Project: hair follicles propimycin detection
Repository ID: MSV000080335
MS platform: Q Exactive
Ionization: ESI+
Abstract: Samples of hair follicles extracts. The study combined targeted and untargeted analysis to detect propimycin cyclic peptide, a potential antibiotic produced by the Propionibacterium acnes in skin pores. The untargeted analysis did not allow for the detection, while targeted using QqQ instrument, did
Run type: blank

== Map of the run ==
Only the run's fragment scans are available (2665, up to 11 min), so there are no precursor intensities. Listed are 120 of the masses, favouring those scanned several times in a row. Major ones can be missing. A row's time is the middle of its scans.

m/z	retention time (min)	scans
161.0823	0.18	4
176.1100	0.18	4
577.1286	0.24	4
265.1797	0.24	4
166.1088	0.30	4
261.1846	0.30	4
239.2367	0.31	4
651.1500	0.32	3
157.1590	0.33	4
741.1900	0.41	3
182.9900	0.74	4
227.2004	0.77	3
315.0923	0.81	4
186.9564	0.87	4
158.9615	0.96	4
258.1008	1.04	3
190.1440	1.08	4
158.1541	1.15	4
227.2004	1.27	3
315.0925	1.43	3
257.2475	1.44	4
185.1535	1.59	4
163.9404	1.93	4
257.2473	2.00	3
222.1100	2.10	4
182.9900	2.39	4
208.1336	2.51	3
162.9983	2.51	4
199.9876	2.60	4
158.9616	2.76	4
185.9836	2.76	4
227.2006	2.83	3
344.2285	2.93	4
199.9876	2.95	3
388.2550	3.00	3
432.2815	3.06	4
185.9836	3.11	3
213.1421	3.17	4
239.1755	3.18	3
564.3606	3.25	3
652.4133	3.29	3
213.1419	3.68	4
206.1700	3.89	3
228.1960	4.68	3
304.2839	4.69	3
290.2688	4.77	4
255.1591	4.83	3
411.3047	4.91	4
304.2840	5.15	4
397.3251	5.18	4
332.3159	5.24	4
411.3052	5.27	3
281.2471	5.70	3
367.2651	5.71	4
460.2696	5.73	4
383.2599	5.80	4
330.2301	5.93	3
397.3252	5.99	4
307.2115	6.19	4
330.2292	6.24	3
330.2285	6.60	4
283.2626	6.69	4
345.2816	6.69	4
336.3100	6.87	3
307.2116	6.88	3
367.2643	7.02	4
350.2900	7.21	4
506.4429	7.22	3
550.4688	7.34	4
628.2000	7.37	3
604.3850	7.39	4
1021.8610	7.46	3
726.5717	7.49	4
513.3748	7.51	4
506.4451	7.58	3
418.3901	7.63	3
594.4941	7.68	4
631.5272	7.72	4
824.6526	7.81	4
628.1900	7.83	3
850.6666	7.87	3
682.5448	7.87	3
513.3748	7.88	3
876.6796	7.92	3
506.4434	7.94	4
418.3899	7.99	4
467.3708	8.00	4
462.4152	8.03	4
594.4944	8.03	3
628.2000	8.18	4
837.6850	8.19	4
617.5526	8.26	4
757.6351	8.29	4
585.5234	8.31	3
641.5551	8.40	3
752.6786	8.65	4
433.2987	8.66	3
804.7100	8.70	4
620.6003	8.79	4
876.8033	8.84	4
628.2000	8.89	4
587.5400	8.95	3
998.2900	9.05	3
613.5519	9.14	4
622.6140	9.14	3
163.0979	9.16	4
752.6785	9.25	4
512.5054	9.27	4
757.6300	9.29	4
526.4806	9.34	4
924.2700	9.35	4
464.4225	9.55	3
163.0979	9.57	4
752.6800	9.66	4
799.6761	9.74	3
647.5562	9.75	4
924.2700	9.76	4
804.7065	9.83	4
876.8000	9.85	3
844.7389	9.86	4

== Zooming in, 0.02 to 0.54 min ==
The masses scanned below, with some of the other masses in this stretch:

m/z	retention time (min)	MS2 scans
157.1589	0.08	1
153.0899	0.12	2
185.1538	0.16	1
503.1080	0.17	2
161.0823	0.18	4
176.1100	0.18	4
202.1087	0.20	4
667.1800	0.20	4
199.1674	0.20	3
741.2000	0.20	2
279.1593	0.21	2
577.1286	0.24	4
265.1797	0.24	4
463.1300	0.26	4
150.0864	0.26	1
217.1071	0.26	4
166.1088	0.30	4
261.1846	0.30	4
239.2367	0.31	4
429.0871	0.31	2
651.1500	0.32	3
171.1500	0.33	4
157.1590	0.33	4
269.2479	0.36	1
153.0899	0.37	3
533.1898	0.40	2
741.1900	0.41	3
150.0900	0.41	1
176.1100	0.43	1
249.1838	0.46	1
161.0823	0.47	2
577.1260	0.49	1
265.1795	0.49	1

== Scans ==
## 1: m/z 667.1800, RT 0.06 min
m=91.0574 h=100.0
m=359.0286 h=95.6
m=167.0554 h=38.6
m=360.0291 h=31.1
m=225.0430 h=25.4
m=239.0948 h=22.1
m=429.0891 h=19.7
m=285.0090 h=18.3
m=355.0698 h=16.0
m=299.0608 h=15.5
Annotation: Likely siloxane background ion.

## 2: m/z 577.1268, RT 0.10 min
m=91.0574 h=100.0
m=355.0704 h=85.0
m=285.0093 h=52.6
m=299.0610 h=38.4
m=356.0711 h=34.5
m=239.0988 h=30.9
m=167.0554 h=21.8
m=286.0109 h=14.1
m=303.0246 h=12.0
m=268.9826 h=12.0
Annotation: Likely siloxane background ion.

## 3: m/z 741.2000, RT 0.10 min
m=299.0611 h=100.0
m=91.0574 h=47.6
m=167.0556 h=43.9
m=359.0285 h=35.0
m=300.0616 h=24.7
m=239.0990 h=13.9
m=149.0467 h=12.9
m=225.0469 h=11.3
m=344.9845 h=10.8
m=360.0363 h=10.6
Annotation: Likely siloxane background ion.

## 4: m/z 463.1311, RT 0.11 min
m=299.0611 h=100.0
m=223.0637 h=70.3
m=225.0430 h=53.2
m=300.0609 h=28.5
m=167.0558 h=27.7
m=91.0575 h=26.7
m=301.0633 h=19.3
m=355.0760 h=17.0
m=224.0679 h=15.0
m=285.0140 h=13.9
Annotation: Likely siloxane background ion.

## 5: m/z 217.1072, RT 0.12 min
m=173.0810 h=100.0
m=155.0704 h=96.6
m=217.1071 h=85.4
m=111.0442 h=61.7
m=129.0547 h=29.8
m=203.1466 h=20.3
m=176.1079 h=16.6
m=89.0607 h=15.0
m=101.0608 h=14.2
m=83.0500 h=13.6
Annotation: Tentatively Lactone G (AA-DEG), O=C1CCCCC(=O)OCCOCCO1 (C10H16O5, [M+H]+).
Peaks:
- 83.0500 = C5H7O+
- 89.0607 = C4H9O2+
- 101.0608 = C5H9O2+
- 111.0442 = C6H7O2+
- 129.0547 = C6H9O3+ (C4H8O2 lost)
- 155.0704 = C8H11O3+ (C2H6O2 lost)
- 173.0810 = C8H13O4+ (C2H4O lost)
- 217.1071 = precursor
Candidates for C10H16O5 [M+H]+, with the chance of each:
- Lactone G (AA-DEG), O=C1CCCCC(=O)OCCOCCO1 (0.60)
- not listed (0.40)

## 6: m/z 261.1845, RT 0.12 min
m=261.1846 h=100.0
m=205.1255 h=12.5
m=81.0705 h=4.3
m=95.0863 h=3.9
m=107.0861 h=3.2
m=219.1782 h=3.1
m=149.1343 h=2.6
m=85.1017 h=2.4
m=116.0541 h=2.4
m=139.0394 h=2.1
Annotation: Small ions: 149.1343 C11H17+, 107.0861 C8H11+, 95.0863 C7H11+, 85.1017 C6H13+, 81.0705 C6H9+.

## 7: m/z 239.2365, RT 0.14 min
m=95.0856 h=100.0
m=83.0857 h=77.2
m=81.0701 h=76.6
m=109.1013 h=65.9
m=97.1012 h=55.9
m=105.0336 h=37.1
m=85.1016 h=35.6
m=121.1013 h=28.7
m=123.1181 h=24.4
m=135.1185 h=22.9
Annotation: Ion formula C16H31O+; adduct and structure open.
Peaks:
- 81.0701 = C6H9+
- 83.0857 = C6H11+
- 85.1016 = C6H13+
- 95.0856 = C7H11+
- 97.1012 = C7H13+
- 109.1013 = C8H13+
- 121.1013 = C9H13+
- 123.1181 = C9H15+

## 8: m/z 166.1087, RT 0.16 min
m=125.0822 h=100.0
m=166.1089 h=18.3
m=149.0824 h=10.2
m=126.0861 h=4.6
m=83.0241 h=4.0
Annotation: Ion formula C7H12N5+; adduct and structure open.
Peaks:
- 125.0822 = C5H9N4+ (C2H3N lost)
- 149.0824 = C7H9N4+ (NH3 lost)
- 166.1089 = precursor

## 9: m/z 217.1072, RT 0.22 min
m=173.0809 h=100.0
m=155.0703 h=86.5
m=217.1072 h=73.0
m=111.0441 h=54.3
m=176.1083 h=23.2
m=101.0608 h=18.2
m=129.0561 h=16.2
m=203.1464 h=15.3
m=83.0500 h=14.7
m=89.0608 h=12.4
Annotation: Likely Azimexon, CC(C)(N1CC1C#N)N1CC1C(N)=O or a close isomer (C9H14N4O, [M+Na]+).
Peaks:
- 83.0500 = C5H7O+
- 217.1072 = precursor
Candidates for C9H14N4O [M+Na]+, with the chance of each:
- Azimexon, CC(C)(N1CC1C#N)N1CC1C(N)=O (0.37)
- not listed (0.63)

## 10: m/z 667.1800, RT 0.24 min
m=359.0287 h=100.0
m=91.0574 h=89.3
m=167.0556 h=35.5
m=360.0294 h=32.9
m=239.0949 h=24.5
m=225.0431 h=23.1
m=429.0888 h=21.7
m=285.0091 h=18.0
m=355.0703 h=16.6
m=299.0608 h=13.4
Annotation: Likely siloxane background ion.

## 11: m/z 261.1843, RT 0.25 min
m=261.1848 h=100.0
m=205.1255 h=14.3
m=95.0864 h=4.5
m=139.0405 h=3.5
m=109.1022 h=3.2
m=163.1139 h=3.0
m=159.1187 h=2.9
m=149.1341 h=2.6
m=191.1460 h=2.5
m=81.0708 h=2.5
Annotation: Ion formula probably C17H25O2+. This scan alone may not settle the call.

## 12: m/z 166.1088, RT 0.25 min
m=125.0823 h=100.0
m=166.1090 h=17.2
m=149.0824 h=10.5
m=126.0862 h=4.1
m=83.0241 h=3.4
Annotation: Ion formula C7H12N5+; adduct and structure open.
Peaks:
- 125.0823 = C5H9N4+ (C2H3N lost)
- 149.0824 = C7H9N4+ (NH3 lost)
- 166.1090 = precursor

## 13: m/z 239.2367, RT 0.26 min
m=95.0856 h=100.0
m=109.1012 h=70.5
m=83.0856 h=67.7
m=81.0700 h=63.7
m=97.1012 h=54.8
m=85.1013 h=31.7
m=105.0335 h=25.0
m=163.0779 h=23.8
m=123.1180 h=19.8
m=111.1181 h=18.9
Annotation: Ion formula C16H31O+; adduct and structure open. Likely class: Fatty Acyls.
Peaks:
- 81.0700 = C6H9+
- 83.0856 = C6H11+
- 85.1013 = C6H13+
- 95.0856 = C7H11+
- 97.1012 = C7H13+
- 109.1012 = C8H13+
- 111.1181 = C8H15+
- 123.1180 = C9H15+

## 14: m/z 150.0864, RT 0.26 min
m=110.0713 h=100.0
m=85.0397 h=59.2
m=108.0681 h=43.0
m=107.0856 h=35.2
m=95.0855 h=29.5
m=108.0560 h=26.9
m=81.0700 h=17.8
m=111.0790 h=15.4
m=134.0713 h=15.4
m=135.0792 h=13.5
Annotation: Not annotated.

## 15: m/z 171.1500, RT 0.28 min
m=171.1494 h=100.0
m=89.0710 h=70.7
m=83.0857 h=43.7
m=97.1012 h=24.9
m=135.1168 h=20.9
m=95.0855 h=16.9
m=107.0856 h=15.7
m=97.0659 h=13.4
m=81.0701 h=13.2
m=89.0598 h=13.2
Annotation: C9H19N2O+; most likely C9H18N2O as [M+H]+. No structure assigned.
Peaks:
- 81.0701 = C6H9+ (C3H10N2O lost)
- 83.0857 = C6H11+ (C3H8N2O lost)
- 89.0710 = C3H9N2O+ (C6H10 lost)
- 95.0855 = C7H11+ (C2H8N2O lost)
- 97.0659 = C6H9O+ (C3H10N2 lost)
- 97.1012 = C7H13+ (C2H6N2O lost)
- 107.0856 = C8H11+
- 171.1494 = precursor

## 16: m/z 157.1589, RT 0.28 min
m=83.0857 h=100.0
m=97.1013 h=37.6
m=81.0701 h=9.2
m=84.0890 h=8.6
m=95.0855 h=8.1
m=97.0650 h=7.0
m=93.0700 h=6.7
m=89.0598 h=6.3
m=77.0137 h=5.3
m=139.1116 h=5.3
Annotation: C10H21O+; most likely C10H20O as [M+H]+. No structure assigned.
Peaks:
- 81.0701 = C6H9+
- 83.0857 = C6H11+ (C4H10O lost)
- 95.0855 = C7H11+
- 97.1013 = C7H13+ (C3H8O lost)

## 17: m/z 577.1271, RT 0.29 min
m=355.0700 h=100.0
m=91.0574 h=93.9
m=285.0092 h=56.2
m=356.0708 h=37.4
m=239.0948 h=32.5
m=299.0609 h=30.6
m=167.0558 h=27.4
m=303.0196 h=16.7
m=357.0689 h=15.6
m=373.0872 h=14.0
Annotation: Likely siloxane background ion.

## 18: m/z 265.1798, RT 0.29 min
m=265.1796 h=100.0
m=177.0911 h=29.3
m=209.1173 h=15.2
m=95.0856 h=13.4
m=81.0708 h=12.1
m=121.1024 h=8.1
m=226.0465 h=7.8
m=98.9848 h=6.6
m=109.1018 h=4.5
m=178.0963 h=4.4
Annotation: Ion formula probably C16H25O3+.
Peaks:
- 81.0708 = C6H9+
- 95.0856 = C7H11+
- 109.1018 = C8H13+
- 121.1024 = C9H13+
- 177.0911 = C11H13O2+ (C5H12O lost)
- 209.1173 = C12H17O3+ (C4H8 lost)
- 265.1796 = precursor

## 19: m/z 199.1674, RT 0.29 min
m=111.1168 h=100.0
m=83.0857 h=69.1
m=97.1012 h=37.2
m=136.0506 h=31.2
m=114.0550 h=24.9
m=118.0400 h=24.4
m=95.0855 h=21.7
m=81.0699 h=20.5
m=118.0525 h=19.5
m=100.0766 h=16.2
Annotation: Ion formula C12H23O2+; adduct and structure open.
Peaks:
- 81.0699 = C6H9+
- 83.0857 = C6H11+
- 95.0855 = C7H11+
- 97.1012 = C7H13+
- 111.1168 = C8H15+ (C4H8O2 lost)

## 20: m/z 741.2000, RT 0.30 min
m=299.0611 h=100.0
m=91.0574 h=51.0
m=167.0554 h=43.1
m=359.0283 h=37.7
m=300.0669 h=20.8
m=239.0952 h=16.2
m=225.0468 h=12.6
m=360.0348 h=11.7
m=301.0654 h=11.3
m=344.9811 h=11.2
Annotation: Likely siloxane background ion.

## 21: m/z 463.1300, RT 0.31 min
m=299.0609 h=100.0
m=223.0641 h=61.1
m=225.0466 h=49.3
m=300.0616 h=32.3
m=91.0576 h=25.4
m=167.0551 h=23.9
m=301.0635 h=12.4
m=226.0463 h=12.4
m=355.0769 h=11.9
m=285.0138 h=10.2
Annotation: Likely siloxane background ion.

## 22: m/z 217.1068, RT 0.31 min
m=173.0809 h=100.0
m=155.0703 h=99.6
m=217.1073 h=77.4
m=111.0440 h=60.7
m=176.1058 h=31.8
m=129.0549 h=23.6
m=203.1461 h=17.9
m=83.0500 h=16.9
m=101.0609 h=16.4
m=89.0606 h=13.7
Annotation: Likely Azimexon, CC(C)(N1CC1C#N)N1CC1C(N)=O or a close isomer (C9H14N4O, [M+Na]+). Likely class: Carboxylic acids and derivatives.
Peaks:
- 83.0500 = C5H7O+
- 217.1073 = precursor
Candidates for C9H14N4O [M+Na]+, with the chance of each:
- Azimexon, CC(C)(N1CC1C#N)N1CC1C(N)=O (0.37)
- not listed (0.63)

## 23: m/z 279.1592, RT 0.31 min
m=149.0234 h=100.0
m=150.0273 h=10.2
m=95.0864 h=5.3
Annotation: C16H23O4+; most likely C16H22O4 as [M+H]+. No structure assigned.
Peaks:
- 95.0864 = C7H11+
- 149.0234 = C8H5O3+

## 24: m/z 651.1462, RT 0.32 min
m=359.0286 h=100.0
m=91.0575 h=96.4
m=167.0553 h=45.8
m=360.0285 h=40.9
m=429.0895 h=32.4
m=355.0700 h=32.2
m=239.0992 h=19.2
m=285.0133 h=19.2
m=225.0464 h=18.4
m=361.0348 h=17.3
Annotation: Likely siloxane background ion.

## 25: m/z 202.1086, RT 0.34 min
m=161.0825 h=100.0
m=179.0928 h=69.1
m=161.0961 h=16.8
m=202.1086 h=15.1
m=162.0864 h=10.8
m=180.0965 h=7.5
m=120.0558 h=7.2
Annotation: Ion formula C10H12N5+; adduct and structure open.
Peaks:
- 120.0558 = C6H6N3+ (C4H6N2 lost)
- 161.0825 = C8H9N4+ (C2H3N lost)
- 202.1086 = precursor

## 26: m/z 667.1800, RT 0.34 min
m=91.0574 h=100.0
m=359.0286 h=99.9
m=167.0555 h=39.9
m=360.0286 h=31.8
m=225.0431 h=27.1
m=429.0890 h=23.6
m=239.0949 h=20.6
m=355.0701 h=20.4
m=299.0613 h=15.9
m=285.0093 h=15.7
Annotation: Likely siloxane background ion.

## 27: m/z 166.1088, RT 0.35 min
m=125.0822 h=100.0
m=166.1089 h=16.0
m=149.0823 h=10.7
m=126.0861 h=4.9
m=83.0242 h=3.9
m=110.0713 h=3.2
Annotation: Ion formula C7H12N5+; adduct and structure open.
Peaks:
- 125.0822 = C5H9N4+ (C2H3N lost)
- 149.0823 = C7H9N4+ (NH3 lost)
- 166.1089 = precursor

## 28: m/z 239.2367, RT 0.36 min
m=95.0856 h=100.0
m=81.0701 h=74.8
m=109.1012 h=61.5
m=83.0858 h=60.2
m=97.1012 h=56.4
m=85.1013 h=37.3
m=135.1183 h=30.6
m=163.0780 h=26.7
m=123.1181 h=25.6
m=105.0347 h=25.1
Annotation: Ion formula C16H31O+; adduct and structure open.
Peaks:
- 81.0701 = C6H9+
- 83.0858 = C6H11+
- 85.1013 = C6H13+
- 95.0856 = C7H11+
- 97.1012 = C7H13+
- 109.1012 = C8H13+
- 123.1181 = C9H15+

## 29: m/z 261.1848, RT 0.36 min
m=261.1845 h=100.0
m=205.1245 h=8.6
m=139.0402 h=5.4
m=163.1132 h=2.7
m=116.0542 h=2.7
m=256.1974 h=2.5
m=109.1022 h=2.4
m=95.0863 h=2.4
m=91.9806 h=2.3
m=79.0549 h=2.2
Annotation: Ion formula probably C17H25O2+. This scan alone may not settle the call.
Peaks:
- 79.0549 = C6H7+
- 95.0863 = C7H11+
- 109.1022 = C8H13+
- 163.1132 = C11H15O+ (C6H10O lost)
- 205.1245 = C13H17O2+ (C4H8 lost)
- 261.1845 = precursor

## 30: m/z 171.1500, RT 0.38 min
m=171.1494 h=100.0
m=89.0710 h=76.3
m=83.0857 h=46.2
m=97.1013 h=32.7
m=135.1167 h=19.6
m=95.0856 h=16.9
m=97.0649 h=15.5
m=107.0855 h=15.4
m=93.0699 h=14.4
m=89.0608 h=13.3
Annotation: C9H19N2O+; most likely C9H18N2O as [M+H]+. No structure assigned.
Peaks:
- 83.0857 = C6H11+ (C3H8N2O lost)
- 89.0710 = C3H9N2O+ (C6H10 lost)
- 93.0699 = C7H9+
- 95.0856 = C7H11+ (C2H8N2O lost)
- 97.0649 = C6H9O+ (C3H10N2 lost)
- 97.1013 = C7H13+ (C2H6N2O lost)
- 107.0855 = C8H11+
- 171.1494 = precursor

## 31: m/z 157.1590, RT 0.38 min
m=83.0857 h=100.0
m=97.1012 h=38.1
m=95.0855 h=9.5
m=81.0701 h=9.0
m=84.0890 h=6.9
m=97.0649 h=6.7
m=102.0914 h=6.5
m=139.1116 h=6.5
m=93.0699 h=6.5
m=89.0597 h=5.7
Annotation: C10H21O+; most likely C10H20O as [M+H]+. No structure assigned.
Peaks:
- 81.0701 = C6H9+
- 83.0857 = C6H11+ (C4H10O lost)
- 95.0855 = C7H11+
- 97.1012 = C7H13+ (C3H8O lost)

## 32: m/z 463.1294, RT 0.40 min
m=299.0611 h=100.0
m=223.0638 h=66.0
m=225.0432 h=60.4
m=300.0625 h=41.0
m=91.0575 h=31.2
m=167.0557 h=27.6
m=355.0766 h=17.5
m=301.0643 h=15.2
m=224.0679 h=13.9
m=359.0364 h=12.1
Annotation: Likely siloxane background ion.

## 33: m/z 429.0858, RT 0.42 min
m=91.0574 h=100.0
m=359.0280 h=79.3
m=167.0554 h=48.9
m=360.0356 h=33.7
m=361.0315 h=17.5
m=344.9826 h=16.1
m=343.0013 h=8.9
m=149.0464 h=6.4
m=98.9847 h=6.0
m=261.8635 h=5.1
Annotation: Likely siloxane background ion.

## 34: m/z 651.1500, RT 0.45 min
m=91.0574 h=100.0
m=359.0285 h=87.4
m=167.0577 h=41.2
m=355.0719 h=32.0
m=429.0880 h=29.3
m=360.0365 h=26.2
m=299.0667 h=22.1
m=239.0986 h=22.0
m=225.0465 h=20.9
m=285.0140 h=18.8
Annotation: Likely siloxane background ion.

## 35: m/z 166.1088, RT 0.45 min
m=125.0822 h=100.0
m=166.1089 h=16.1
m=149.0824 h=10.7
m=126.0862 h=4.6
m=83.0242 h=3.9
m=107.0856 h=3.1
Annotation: Ion formula C7H12N5+; adduct and structure open.
Peaks:
- 125.0822 = C5H9N4+ (C2H3N lost)
- 149.0824 = C7H9N4+ (NH3 lost)
- 166.1089 = precursor

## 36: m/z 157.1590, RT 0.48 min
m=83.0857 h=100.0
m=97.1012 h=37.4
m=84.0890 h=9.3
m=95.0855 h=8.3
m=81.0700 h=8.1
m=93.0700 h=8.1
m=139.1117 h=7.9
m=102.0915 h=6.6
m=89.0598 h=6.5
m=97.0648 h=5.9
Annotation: C10H21O+; most likely C10H20O as [M+H]+. No structure assigned.
Peaks:
- 81.0700 = C6H9+
- 83.0857 = C6H11+ (C4H10O lost)
- 95.0855 = C7H11+
- 97.1012 = C7H13+ (C3H8O lost)

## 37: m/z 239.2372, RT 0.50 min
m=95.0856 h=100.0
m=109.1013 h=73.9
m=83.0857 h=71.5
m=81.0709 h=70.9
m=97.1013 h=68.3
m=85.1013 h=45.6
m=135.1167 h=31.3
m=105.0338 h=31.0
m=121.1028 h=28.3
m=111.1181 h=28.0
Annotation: Ion formula C16H31O+; adduct and structure open. Likely class: Fatty Acyls.
Peaks:
- 81.0709 = C6H9+
- 83.0857 = C6H11+
- 85.1013 = C6H13+
- 95.0856 = C7H11+
- 97.1013 = C7H13+
- 109.1013 = C8H13+
- 111.1181 = C8H15+
- 121.1028 = C9H13+

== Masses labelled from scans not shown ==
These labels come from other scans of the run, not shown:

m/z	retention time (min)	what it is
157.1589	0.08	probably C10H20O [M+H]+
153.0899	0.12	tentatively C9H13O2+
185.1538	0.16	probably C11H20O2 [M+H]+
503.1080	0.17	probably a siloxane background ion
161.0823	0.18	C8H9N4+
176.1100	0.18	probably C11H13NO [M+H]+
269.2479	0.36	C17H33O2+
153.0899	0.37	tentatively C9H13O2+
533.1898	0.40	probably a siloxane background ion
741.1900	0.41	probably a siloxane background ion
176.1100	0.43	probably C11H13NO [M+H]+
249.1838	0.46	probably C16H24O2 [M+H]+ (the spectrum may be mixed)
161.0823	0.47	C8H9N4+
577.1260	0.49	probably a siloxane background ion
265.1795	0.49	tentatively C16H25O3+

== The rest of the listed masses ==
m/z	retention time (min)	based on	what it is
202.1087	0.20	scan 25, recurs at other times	C10H12N5+ (perhaps background, or a peak's tail)
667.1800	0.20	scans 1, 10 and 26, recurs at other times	probably a siloxane background ion (perhaps background, or a peak's tail)
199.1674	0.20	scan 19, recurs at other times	C12H23O2+ (perhaps background, or a peak's tail)
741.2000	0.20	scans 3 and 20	probably a siloxane background ion
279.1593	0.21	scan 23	probably C16H22O4 [M+H]+
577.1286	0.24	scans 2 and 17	probably a siloxane background ion
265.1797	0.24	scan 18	tentatively C16H25O3+
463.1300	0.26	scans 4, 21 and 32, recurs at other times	probably a siloxane background ion (perhaps background, or a peak's tail)
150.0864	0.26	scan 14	not assigned
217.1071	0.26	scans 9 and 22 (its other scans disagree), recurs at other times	likely Azimexon or an isomer, C9H14N4O [M+Na]+ (perhaps background, or a peak's tail)
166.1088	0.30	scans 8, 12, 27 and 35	C7H12N5+
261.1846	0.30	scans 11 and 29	tentatively C17H25O2+
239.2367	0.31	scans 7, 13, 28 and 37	C16H31O+
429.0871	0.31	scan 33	probably a siloxane background ion
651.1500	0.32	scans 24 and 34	probably a siloxane background ion
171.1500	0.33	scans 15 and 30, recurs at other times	probably C9H18N2O [M+H]+ (perhaps background, or a peak's tail)
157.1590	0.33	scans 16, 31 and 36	probably C10H20O [M+H]+
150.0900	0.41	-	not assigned